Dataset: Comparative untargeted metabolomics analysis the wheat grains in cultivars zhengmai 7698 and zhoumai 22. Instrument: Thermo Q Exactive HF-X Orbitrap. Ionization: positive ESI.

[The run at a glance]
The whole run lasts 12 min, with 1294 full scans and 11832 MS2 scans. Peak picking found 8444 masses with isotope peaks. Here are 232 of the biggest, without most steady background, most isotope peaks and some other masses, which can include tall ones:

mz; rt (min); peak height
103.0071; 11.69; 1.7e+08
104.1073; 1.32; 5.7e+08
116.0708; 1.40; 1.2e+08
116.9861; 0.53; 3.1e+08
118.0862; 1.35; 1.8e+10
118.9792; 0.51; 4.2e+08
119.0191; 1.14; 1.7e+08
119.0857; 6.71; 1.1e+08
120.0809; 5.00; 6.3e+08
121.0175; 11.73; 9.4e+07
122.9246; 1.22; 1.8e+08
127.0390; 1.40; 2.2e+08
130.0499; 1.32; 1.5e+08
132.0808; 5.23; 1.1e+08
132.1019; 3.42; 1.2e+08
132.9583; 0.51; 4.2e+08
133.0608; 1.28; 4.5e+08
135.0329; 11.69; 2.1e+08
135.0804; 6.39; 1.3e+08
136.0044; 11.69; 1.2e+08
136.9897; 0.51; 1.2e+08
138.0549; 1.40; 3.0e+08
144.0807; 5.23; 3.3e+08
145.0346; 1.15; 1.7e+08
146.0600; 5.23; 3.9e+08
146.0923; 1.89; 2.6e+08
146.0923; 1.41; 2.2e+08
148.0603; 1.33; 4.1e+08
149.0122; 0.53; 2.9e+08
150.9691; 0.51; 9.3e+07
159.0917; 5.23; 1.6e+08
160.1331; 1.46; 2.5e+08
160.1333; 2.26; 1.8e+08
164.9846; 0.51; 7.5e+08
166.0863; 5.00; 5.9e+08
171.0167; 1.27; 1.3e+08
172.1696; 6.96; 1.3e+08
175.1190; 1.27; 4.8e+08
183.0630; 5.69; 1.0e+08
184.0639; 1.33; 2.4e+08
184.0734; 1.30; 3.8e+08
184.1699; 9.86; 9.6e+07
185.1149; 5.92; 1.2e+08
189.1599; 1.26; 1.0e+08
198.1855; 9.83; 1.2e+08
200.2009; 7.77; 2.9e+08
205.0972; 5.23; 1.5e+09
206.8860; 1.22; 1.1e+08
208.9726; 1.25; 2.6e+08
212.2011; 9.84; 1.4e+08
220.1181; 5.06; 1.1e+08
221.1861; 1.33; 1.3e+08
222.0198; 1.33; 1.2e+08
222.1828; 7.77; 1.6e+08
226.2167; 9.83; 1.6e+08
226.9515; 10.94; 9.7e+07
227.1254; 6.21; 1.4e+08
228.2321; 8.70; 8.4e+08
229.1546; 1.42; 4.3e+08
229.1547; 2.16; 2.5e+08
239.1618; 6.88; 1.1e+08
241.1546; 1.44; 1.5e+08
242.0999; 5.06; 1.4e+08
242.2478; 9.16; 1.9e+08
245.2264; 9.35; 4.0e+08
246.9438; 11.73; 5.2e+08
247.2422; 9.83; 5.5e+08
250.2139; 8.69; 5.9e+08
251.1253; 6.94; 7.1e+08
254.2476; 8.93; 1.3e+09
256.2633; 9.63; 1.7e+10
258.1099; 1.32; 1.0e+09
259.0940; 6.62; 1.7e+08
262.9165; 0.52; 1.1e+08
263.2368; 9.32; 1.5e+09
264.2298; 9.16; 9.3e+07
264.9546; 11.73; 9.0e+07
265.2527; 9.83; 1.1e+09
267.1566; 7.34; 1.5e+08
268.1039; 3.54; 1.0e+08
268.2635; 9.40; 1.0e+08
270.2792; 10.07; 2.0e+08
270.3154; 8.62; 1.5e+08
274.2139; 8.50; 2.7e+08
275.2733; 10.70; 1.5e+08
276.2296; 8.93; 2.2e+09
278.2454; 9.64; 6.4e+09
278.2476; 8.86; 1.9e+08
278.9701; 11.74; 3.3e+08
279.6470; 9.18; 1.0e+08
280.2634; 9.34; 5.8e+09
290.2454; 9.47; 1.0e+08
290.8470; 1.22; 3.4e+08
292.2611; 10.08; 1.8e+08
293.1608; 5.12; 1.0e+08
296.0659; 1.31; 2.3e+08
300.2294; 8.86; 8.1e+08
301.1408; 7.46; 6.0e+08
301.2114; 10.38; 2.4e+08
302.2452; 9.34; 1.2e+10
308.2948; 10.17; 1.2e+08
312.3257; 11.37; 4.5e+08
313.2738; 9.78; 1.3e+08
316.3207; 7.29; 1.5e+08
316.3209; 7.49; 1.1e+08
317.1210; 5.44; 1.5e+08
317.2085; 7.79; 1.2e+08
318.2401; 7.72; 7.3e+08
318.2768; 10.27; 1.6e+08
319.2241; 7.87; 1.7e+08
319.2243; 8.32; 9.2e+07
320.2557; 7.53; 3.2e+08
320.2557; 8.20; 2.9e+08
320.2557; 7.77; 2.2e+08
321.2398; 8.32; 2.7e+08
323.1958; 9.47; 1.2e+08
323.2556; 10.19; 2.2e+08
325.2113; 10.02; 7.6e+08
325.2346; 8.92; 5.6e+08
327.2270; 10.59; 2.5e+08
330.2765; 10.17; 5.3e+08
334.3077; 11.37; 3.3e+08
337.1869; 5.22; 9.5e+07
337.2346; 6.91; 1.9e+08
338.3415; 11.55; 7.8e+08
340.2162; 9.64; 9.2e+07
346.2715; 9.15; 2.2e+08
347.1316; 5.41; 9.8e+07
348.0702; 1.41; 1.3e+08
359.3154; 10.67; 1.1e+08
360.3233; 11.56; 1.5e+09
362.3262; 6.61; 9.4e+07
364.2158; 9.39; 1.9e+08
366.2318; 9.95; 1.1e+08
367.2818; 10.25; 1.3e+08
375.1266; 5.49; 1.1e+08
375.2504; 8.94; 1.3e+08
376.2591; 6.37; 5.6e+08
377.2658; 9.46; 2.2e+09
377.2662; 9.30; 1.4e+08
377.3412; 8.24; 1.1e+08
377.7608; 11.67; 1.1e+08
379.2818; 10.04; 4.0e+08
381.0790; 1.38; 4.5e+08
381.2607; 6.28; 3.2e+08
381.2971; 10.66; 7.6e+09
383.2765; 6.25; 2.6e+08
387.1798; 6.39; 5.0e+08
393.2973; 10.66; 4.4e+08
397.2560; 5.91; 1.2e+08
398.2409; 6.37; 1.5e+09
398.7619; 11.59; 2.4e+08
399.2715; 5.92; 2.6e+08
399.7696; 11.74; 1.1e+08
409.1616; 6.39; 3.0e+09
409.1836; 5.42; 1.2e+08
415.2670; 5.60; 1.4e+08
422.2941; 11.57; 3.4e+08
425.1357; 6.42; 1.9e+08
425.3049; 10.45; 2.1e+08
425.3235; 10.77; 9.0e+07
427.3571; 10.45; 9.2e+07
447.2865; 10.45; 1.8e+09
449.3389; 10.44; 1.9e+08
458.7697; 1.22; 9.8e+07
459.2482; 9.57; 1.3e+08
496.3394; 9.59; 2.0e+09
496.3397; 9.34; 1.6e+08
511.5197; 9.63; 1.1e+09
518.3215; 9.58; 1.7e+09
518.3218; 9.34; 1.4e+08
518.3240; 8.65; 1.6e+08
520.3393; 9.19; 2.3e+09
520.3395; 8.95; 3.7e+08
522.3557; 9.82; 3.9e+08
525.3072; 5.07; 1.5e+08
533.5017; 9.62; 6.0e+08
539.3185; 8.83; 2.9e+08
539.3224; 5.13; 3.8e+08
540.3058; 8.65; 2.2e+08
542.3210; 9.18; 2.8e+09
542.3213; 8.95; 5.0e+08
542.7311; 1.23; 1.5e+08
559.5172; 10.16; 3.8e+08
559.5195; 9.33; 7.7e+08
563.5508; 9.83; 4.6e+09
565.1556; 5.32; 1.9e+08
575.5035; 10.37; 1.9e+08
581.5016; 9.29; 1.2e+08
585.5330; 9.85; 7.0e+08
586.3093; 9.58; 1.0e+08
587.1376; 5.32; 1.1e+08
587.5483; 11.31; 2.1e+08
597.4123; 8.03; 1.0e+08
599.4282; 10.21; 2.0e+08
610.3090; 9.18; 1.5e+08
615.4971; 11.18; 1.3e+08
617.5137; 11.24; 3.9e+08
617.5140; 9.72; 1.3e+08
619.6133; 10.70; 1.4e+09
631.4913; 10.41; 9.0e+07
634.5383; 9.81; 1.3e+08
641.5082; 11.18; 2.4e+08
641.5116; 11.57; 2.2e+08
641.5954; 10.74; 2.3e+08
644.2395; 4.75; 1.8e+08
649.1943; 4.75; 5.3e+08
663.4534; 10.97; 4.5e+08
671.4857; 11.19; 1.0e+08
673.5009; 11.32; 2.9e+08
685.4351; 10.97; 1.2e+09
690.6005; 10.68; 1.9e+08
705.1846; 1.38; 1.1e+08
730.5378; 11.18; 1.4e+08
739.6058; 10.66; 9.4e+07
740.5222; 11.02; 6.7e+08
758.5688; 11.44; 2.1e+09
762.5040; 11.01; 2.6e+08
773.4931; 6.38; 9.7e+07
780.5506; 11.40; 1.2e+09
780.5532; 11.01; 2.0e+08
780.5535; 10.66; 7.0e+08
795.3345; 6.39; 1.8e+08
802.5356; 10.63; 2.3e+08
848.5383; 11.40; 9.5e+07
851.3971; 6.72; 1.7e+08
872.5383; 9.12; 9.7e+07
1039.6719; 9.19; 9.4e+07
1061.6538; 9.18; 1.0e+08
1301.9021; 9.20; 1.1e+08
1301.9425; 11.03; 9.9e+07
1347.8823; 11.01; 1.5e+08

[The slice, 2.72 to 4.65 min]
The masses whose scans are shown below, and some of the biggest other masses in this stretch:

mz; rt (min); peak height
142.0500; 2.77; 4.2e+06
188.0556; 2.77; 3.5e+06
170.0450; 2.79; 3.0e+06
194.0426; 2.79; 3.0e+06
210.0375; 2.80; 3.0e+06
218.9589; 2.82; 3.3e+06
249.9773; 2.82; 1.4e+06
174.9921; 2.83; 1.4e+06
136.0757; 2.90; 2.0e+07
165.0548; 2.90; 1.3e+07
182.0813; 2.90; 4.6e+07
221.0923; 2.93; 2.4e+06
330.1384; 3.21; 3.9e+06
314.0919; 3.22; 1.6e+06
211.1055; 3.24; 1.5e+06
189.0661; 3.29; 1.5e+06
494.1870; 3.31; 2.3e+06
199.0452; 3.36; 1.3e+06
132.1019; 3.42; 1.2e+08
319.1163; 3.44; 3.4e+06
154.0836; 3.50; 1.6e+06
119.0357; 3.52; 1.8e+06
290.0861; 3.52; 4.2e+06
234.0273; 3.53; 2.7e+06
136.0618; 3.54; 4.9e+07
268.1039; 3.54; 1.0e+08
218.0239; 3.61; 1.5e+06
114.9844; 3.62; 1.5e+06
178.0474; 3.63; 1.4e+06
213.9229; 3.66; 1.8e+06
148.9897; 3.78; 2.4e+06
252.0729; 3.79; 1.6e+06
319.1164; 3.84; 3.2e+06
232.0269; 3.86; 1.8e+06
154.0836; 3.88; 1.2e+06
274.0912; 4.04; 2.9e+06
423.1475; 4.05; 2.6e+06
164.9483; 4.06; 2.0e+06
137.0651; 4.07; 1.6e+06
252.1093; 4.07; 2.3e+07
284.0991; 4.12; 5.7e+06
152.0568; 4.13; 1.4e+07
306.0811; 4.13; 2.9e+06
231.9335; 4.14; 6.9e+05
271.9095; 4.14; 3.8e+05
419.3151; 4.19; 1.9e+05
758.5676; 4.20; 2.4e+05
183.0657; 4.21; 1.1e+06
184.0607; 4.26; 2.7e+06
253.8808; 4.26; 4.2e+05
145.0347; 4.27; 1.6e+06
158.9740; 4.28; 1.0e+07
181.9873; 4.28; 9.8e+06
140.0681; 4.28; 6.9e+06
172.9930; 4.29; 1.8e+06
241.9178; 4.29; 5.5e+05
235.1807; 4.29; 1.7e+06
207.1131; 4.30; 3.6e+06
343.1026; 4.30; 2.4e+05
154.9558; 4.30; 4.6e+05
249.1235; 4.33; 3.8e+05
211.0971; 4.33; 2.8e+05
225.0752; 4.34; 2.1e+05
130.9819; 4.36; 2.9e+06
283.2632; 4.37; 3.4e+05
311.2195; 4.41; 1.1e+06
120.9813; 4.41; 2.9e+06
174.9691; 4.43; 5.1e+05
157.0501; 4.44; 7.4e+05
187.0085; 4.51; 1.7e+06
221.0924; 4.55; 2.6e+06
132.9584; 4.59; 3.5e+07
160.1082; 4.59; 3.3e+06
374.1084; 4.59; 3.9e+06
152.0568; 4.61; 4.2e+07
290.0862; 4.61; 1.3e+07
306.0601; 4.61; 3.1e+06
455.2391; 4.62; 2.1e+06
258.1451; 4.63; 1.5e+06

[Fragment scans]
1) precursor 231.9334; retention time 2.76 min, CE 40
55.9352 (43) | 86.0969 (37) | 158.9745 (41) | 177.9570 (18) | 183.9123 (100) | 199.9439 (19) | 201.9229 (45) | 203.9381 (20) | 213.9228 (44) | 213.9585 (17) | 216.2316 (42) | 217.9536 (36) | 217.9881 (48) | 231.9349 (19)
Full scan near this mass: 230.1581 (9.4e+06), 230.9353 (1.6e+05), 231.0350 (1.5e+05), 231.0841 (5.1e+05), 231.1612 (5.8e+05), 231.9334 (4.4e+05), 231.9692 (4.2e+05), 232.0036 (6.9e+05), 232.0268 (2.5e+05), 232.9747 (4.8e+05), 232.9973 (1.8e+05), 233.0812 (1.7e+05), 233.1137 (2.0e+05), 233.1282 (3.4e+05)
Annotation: Likely inorganic or metal-containing ion. Confidence 0.80. The spectrum may be mixed.

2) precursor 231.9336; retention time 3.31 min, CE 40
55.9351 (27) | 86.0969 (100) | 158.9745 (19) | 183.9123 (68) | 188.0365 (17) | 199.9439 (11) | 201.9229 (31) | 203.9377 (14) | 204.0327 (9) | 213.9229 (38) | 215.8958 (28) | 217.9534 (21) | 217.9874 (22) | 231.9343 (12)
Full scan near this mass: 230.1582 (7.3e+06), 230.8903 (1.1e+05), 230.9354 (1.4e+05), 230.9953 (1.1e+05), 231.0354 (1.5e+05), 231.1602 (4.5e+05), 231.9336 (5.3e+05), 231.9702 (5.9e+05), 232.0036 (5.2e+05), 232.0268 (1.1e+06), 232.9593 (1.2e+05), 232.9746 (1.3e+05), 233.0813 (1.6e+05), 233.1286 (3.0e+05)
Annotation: Likely inorganic or metal-containing ion. Confidence 0.80. The spectrum may be mixed.

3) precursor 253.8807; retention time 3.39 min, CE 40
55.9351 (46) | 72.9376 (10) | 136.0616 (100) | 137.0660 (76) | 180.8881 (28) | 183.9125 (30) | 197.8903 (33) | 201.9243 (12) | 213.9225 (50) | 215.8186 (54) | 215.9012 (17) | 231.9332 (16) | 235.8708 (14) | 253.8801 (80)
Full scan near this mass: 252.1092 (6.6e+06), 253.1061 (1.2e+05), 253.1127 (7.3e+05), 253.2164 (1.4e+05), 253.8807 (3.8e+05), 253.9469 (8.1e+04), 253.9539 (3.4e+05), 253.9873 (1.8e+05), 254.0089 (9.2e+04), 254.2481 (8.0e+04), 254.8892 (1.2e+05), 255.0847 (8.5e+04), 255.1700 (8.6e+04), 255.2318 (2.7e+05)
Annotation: Likely inorganic or metal-containing ion. Confidence 0.80. The spectrum may be mixed.

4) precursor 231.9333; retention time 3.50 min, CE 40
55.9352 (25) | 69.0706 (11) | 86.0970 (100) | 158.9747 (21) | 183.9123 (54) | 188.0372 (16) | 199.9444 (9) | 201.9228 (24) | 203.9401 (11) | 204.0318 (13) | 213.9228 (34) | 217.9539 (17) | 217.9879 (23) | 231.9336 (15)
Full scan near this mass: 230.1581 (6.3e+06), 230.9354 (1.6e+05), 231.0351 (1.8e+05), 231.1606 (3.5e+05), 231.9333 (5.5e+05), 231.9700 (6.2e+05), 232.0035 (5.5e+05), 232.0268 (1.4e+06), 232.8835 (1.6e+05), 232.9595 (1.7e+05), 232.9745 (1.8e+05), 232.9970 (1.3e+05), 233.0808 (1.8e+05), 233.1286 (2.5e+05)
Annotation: Likely inorganic or metal-containing ion. Confidence 0.80. The spectrum may be mixed.

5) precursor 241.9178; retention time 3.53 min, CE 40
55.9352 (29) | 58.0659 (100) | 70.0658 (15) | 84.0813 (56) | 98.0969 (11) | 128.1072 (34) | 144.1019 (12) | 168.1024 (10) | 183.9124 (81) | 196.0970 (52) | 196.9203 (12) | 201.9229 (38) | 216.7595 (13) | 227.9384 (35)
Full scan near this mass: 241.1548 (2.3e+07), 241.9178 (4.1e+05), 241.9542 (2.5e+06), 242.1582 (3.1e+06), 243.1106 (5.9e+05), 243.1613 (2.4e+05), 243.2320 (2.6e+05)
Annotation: Likely iron adduct ion: FeC3H6O7S+. Confidence 0.87. The spectrum may be mixed.

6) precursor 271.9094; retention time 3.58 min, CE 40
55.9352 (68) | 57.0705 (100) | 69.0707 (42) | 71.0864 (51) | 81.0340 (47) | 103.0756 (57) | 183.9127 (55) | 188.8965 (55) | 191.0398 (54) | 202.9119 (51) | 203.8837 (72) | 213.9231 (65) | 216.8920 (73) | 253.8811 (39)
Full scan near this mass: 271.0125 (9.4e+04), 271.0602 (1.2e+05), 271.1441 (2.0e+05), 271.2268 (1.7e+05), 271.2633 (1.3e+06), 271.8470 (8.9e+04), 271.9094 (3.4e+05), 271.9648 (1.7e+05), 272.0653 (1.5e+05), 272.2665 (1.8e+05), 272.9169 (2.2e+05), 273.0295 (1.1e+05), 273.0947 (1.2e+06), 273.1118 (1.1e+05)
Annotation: Likely inorganic or metal-containing ion. Confidence 0.80. The spectrum may be mixed.

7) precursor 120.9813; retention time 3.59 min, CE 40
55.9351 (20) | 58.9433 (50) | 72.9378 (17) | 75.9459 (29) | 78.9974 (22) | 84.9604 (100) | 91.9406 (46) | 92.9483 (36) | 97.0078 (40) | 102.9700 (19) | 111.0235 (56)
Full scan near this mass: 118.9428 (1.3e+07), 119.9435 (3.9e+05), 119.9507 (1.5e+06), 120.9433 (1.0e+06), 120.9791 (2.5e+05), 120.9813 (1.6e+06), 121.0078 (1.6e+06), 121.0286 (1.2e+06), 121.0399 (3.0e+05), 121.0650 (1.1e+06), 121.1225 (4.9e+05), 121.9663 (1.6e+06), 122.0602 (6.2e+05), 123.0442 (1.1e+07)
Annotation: Likely inorganic or metal-containing ion. Confidence 0.80. The spectrum may be mixed.

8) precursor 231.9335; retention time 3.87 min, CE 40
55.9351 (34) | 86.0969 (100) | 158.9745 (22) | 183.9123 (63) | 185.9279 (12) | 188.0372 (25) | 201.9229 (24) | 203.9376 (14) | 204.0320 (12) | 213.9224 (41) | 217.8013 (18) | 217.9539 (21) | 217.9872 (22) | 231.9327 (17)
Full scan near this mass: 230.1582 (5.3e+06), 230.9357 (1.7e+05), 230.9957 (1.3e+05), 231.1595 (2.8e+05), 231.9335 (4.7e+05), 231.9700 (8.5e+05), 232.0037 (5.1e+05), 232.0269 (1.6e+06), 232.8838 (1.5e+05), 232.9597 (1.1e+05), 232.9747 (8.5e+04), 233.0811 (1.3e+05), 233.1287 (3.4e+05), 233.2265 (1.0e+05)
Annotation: Likely inorganic or metal-containing ion. Confidence 0.80. The spectrum may be mixed.

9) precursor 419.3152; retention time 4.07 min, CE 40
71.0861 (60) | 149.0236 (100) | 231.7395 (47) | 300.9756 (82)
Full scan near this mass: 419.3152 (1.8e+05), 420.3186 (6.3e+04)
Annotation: The ion is C26H43O4+. Confidence 0.92. Likely class: Benzene and substituted derivatives.
Assigned peaks:
- m/z 71.0861 C5H11+
- m/z 149.0236 C8H5O3+

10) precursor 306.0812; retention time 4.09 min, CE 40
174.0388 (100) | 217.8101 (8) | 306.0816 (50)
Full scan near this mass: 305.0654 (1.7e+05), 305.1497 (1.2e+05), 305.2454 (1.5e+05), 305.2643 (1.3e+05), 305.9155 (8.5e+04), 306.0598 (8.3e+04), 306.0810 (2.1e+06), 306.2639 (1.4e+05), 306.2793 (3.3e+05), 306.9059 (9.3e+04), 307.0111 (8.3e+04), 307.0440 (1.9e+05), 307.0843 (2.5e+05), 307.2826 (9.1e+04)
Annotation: C10H13N5NaO5+; most likely C10H13N5O5 as [M+Na]+. No structure assigned. Another ion of the same compound would help confirm this. Confidence 0.91.
Assigned peaks:
- m/z 174.0388 C5H5N5NaO+ (loss of C5H8O4)
- m/z 306.0816 precursor

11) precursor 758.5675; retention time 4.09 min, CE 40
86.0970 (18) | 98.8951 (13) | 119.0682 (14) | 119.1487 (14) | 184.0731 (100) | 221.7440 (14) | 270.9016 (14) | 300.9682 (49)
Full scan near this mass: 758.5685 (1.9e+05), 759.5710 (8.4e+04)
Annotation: [M+H]+ of PC 34:2, C42H80NO8P (rule-based lipid annotation).
Assigned peaks:
- m/z 86.0970 C5H12N+
- m/z 184.0731 C5H15NO4P+

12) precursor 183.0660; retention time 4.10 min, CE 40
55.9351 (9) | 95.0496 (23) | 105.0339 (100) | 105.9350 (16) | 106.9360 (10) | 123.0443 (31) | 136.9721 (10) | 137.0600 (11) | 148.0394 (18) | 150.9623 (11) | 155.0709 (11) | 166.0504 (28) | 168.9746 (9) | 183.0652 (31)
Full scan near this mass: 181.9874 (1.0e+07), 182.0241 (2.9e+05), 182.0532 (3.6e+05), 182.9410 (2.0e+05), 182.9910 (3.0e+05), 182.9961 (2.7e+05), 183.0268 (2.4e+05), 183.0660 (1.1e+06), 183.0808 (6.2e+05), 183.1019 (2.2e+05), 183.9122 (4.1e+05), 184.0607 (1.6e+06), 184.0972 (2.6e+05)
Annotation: The ion is C9H11O4+. Confidence 0.92.
Assigned peaks:
- m/z 95.0496 C6H7O+ (loss of C3H4O3)
- m/z 105.0339 C7H5O+ (loss of C2H6O3)
- m/z 123.0443 C7H7O2+ (loss of C2H4O2)
- m/z 137.0600 C8H9O2+ (loss of CH2O2)
- m/z 155.0709 C8H11O3+ (loss of CO)
- m/z 183.0652 precursor

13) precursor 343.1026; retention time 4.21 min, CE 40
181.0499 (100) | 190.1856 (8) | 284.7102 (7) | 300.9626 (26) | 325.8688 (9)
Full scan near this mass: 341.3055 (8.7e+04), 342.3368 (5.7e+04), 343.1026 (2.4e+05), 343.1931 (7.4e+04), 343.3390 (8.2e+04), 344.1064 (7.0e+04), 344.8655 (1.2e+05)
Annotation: Mass differences fit C6H10O5 to 181.0499. Tentative formulas, best first: C15H19O9+ 0.41. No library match.

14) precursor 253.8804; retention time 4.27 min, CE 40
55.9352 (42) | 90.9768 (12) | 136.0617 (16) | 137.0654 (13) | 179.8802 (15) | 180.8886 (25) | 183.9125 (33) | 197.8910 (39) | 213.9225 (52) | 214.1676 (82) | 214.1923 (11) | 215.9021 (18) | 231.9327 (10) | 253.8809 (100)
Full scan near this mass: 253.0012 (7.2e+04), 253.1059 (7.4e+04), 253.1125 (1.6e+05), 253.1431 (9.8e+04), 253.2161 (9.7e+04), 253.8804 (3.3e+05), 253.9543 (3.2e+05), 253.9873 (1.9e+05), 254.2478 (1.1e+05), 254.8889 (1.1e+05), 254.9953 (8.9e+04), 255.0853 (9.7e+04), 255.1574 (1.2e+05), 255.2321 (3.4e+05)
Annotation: Likely inorganic or metal-containing ion. Confidence 0.80. The spectrum may be mixed.

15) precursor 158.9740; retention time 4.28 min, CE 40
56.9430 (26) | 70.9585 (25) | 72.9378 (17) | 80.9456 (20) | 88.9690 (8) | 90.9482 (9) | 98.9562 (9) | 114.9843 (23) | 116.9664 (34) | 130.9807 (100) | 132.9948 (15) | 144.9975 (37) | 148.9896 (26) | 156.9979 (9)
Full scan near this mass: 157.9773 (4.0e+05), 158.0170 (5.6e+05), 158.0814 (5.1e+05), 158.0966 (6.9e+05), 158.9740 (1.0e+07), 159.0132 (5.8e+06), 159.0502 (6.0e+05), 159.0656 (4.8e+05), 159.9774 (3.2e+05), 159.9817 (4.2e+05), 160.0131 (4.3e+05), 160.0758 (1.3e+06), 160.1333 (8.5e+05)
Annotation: Likely inorganic or metal-containing ion. Confidence 0.80.

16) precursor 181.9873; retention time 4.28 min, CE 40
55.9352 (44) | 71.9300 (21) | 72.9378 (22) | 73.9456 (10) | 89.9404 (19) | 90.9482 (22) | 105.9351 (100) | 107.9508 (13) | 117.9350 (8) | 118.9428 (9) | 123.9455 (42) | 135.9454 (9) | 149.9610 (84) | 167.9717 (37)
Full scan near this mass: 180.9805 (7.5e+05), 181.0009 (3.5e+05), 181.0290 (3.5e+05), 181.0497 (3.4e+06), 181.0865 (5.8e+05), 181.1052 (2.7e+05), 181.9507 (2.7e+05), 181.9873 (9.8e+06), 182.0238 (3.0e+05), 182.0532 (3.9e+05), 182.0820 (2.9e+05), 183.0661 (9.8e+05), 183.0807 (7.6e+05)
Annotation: Likely inorganic or metal-containing ion. Confidence 0.80.

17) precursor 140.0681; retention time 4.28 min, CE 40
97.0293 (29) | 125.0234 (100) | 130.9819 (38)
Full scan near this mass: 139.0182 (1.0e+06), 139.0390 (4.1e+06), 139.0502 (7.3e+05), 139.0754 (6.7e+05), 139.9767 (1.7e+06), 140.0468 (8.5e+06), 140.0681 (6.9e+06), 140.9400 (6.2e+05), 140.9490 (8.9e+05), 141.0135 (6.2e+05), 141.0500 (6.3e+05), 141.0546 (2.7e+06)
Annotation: Best ion formula, uncertain: C5H11NNaO2+. Possibly formed in the source. Much of the strong signal is not assigned to this ion. The spectrum may be mixed.

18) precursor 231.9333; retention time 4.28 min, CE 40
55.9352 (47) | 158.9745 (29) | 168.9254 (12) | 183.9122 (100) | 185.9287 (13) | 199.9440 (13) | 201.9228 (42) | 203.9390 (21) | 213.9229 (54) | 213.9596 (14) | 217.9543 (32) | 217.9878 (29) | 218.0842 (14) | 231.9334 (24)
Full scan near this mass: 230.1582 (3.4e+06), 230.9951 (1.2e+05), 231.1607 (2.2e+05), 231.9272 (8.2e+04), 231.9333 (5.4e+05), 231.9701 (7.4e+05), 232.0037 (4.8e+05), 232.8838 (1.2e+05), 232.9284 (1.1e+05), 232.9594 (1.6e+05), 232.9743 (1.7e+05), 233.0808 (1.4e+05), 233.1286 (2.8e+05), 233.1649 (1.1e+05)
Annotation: Likely inorganic or metal-containing ion. Confidence 0.80. The spectrum may be mixed.

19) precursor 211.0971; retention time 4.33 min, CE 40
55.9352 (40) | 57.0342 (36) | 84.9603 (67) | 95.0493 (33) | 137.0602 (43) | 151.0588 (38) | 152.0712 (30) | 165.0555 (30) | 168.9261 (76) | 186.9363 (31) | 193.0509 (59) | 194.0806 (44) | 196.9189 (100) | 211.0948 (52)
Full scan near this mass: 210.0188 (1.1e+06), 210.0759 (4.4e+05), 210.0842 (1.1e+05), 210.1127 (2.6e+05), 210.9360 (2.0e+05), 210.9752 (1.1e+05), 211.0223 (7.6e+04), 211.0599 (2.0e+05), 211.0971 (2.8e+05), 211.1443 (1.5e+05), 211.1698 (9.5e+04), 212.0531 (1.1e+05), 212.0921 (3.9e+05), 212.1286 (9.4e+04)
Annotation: Mass differences fit C2H6O to 165.0555. By mass alone: 152.0712 C8H10NO2+, 95.0493 C6H7O+, 57.0342 C3H5O+. No formula scored well. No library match. The spectrum may be mixed.

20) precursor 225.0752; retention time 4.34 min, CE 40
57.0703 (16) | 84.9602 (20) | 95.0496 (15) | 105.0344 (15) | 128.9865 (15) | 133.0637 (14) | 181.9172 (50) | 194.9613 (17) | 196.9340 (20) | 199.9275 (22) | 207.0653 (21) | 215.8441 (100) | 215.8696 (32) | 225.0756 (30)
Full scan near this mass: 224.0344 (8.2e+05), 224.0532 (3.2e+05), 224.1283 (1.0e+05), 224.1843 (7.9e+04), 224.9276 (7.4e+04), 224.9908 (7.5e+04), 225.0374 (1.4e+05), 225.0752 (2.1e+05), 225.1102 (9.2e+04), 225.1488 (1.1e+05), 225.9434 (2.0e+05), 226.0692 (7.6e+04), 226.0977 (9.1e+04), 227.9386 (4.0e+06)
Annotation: By mass alone: 95.0496 C6H7O+, 57.0703 C4H9+. No formula scored well. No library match. The spectrum may be mixed.

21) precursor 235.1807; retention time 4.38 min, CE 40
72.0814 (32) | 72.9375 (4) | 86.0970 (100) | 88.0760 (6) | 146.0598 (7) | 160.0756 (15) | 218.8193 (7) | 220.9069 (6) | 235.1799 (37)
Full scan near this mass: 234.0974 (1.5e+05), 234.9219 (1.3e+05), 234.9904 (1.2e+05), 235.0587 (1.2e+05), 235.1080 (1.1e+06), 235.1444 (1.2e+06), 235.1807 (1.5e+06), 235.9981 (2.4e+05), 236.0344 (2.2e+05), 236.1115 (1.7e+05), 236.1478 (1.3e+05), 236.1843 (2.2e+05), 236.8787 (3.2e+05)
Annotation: C14H23N2O+; most likely C14H22N2O as [M+H]+. No structure assigned. Confidence 0.92.
Assigned peaks:
- m/z 72.0814 C4H10N+ (loss of C10H13NO)
- m/z 86.0970 C5H12N+ (loss of C9H11NO)
- m/z 88.0760 C4H10NO+ (loss of C10H13N)
- m/z 235.1799 precursor

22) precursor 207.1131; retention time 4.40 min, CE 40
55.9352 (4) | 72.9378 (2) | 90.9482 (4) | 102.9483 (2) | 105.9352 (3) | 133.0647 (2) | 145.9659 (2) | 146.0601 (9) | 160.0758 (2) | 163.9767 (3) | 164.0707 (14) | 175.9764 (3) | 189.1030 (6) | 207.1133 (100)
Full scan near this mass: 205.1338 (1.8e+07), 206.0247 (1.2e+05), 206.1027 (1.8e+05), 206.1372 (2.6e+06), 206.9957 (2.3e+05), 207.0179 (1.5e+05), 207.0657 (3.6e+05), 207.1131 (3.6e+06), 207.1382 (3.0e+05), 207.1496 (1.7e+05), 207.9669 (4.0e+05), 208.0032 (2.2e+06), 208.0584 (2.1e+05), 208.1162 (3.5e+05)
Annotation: C11H15N2O2+; most likely C11H14N2O2 as [M+H]+. No structure assigned. Confidence 0.86.
Assigned peaks:
- m/z 133.0647 C9H9O+ (loss of C2H6N2O)
- m/z 146.0601 C9H8NO+ (loss of C2H7NO)
- m/z 160.0758 C10H10NO+ (loss of CH5NO)
- m/z 164.0707 C9H10NO2+ (loss of C2H5N)
- m/z 189.1030 C11H13N2O+ (loss of H2O)
- m/z 207.1133 precursor

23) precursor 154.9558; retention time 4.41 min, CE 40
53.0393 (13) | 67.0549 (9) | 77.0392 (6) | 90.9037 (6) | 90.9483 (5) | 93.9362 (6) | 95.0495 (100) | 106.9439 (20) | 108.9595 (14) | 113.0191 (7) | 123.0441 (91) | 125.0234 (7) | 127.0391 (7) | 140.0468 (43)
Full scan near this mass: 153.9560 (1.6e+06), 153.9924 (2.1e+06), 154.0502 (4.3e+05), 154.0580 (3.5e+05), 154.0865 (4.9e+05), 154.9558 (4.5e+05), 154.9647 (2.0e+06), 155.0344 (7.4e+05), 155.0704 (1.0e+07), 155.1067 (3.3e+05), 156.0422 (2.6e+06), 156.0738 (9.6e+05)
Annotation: No formula scored well. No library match. The spectrum may be mixed.

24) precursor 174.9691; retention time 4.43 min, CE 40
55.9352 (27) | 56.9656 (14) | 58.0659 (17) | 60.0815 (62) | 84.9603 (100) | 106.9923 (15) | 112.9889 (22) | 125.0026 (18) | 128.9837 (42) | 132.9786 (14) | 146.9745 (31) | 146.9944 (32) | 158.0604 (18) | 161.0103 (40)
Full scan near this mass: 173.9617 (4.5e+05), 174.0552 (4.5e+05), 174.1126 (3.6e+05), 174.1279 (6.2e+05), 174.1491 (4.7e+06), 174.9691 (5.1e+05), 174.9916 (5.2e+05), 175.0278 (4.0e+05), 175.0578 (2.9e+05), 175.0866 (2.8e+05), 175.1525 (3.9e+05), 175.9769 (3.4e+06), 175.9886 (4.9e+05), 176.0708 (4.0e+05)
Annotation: Mass differences fit CO to 146.9745. No formula scored well. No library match. The spectrum may be mixed.

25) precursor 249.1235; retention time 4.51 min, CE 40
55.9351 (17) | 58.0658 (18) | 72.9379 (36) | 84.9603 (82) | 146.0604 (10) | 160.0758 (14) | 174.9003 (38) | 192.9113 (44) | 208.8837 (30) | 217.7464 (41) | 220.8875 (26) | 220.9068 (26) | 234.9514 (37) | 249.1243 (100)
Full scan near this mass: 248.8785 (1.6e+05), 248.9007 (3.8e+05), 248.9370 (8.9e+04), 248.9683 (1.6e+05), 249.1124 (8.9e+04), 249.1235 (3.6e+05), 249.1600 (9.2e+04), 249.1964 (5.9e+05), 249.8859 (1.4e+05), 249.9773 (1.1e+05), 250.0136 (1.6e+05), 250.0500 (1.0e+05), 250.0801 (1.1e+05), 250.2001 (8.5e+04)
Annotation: Likely inorganic or metal-containing ion. This scan alone may not settle the call. Confidence 0.78. The spectrum may be mixed.

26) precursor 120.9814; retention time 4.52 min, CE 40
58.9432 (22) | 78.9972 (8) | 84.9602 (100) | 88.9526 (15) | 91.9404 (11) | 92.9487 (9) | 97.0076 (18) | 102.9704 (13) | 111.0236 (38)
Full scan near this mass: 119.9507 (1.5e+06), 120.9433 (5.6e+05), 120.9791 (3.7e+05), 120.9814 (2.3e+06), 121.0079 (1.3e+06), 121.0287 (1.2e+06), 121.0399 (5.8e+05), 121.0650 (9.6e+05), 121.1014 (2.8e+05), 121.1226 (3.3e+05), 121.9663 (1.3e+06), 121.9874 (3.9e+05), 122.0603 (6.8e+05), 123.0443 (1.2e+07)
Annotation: Likely inorganic or metal-containing ion. Confidence 0.80. The spectrum may be mixed.

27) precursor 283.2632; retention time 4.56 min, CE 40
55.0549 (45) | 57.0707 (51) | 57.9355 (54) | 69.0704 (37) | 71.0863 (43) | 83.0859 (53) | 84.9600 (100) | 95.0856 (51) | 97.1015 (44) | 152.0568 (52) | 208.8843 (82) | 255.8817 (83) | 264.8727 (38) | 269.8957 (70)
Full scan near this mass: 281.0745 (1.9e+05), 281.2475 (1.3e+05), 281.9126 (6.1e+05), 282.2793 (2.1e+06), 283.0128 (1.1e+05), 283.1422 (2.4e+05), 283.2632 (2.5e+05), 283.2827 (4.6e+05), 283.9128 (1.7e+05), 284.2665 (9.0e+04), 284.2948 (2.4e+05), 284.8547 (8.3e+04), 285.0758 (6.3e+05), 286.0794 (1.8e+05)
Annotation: Best ion formula, uncertain: C18H35O2+. The spectrum may be mixed.

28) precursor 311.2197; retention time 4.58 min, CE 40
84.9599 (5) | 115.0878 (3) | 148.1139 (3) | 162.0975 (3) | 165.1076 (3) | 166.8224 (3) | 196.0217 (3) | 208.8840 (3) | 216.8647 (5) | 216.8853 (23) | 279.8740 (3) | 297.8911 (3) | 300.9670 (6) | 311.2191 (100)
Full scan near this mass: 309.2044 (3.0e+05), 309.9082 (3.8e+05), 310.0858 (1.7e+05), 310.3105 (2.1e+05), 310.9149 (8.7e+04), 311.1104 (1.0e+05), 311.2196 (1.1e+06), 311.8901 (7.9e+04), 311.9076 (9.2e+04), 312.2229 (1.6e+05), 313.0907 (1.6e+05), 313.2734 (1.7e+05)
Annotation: Best ion formula, uncertain: C16H32NaO4+. Another ion of the same compound would help confirm this.

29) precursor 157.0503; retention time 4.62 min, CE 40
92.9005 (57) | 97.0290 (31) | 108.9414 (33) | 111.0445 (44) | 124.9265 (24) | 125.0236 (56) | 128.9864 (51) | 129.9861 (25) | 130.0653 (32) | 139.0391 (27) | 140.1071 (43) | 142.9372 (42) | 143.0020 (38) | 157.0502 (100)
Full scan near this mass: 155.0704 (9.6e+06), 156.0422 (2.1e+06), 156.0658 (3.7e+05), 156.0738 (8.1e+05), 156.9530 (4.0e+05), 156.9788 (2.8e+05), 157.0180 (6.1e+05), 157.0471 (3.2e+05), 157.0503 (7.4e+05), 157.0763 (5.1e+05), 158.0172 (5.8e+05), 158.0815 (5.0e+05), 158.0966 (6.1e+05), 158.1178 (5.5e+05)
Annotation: Mass differences fit H2O to 139.0391, CH4O to 125.0236, CH2O2 to 111.0445, C2H4O2 to 97.0290. By mass alone: 139.0391 C7H7O3+, 125.0236 C6H5O3+, 111.0445 C6H7O2+, 97.0290 C5H5O2+. No formula scored well. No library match. The spectrum may be mixed.

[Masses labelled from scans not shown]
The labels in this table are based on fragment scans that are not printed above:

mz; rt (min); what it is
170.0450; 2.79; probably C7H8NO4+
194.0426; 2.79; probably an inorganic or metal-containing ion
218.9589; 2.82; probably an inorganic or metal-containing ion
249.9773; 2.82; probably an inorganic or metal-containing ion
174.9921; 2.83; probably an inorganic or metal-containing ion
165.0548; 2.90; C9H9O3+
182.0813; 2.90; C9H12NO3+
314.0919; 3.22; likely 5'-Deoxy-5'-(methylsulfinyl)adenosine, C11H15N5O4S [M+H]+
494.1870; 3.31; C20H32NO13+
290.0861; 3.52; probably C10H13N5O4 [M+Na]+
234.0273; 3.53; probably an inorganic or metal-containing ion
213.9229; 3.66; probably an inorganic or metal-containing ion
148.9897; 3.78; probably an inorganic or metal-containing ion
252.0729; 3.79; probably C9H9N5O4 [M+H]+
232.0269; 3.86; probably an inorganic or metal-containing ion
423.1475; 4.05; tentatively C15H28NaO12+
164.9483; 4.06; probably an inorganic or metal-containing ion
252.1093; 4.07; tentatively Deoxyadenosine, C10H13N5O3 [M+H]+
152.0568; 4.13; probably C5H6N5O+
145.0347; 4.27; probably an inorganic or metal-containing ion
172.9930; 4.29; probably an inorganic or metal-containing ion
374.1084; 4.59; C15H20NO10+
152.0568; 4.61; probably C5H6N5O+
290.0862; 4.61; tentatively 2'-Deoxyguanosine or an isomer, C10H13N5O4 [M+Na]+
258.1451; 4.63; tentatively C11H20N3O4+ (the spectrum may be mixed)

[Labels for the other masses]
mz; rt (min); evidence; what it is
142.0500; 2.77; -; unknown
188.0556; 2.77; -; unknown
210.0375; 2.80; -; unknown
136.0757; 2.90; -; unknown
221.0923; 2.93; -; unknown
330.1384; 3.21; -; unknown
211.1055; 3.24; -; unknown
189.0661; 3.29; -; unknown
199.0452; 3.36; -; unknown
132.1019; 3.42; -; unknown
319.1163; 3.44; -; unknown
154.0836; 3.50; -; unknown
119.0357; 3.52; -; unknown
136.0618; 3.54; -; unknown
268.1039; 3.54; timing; probably [M+H]+ of the molecule that gives 290.0861 (C10H13N5O4)
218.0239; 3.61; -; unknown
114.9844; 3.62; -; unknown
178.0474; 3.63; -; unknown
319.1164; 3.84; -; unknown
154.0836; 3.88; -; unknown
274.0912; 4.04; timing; probably [M+Na]+ of the molecule that gives 252.1093 (tentatively Deoxyadenosine)
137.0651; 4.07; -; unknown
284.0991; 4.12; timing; probably [M+H]+ of the molecule that gives 306.0811 (C10H13N5O5)
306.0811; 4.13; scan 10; probably C10H13N5O5 [M+Na]+
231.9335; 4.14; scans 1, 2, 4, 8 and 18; probably an inorganic or metal-containing ion
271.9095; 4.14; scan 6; probably an inorganic or metal-containing ion
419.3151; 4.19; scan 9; C26H43O4+
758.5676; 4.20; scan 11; PC 34:2, C42H80NO8P [M+H]+
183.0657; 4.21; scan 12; C9H11O4+
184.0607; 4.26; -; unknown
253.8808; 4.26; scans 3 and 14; probably an inorganic or metal-containing ion
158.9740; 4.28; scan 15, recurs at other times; probably an inorganic or metal-containing ion (perhaps background, or a peak's tail)
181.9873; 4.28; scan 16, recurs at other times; probably an inorganic or metal-containing ion (perhaps background, or a peak's tail)
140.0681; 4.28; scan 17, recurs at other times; tentatively C5H11NNaO2+ (the spectrum may be mixed) (perhaps background, or a peak's tail)
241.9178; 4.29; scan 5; probably an iron adduct ion
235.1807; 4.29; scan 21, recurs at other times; probably C14H22N2O [M+H]+ (perhaps background, or a peak's tail)
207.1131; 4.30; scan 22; probably C11H14N2O2 [M+H]+
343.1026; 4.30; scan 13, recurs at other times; unknown (perhaps background, or a peak's tail)
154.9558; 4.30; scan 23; unknown
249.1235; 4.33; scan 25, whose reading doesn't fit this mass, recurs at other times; unknown (perhaps background, or a peak's tail)
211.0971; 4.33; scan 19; unknown
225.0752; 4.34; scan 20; unknown
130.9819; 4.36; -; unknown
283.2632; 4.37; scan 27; tentatively C18H35O2+ (the spectrum may be mixed)
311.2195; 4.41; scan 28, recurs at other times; tentatively C16H32NaO4+ (perhaps background, or a peak's tail)
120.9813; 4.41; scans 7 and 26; probably an inorganic or metal-containing ion
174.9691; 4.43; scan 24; unknown
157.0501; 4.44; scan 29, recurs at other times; unknown (perhaps background, or a peak's tail)
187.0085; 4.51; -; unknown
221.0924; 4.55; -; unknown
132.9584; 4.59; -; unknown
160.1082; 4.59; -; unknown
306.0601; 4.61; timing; probably [M+K]+ of the molecule that gives 290.0862 (tentatively 2'-Deoxyguanosine or an isomer)
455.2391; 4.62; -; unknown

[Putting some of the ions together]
- At 3.52 min, 2 masses probably come from one molecule, C10H13N5O4: 290.0861 [M+Na]+ and 268.1039 [M+H]+.
- At 4.07 min, 2 masses probably come from one molecule, tentatively Deoxyadenosine (C10H13N5O3): 252.1093 [M+H]+ and 274.0912 [M+Na]+.
- At 4.13 min, 2 masses probably come from one molecule, C10H13N5O5: 306.0811 [M+Na]+ and 284.0991 [M+H]+.
- At 4.61 min, 2 masses probably come from one molecule, tentatively 2'-Deoxyguanosine or an isomer (C10H13N5O4): 290.0862 [M+Na]+ and 306.0601 [M+K]+.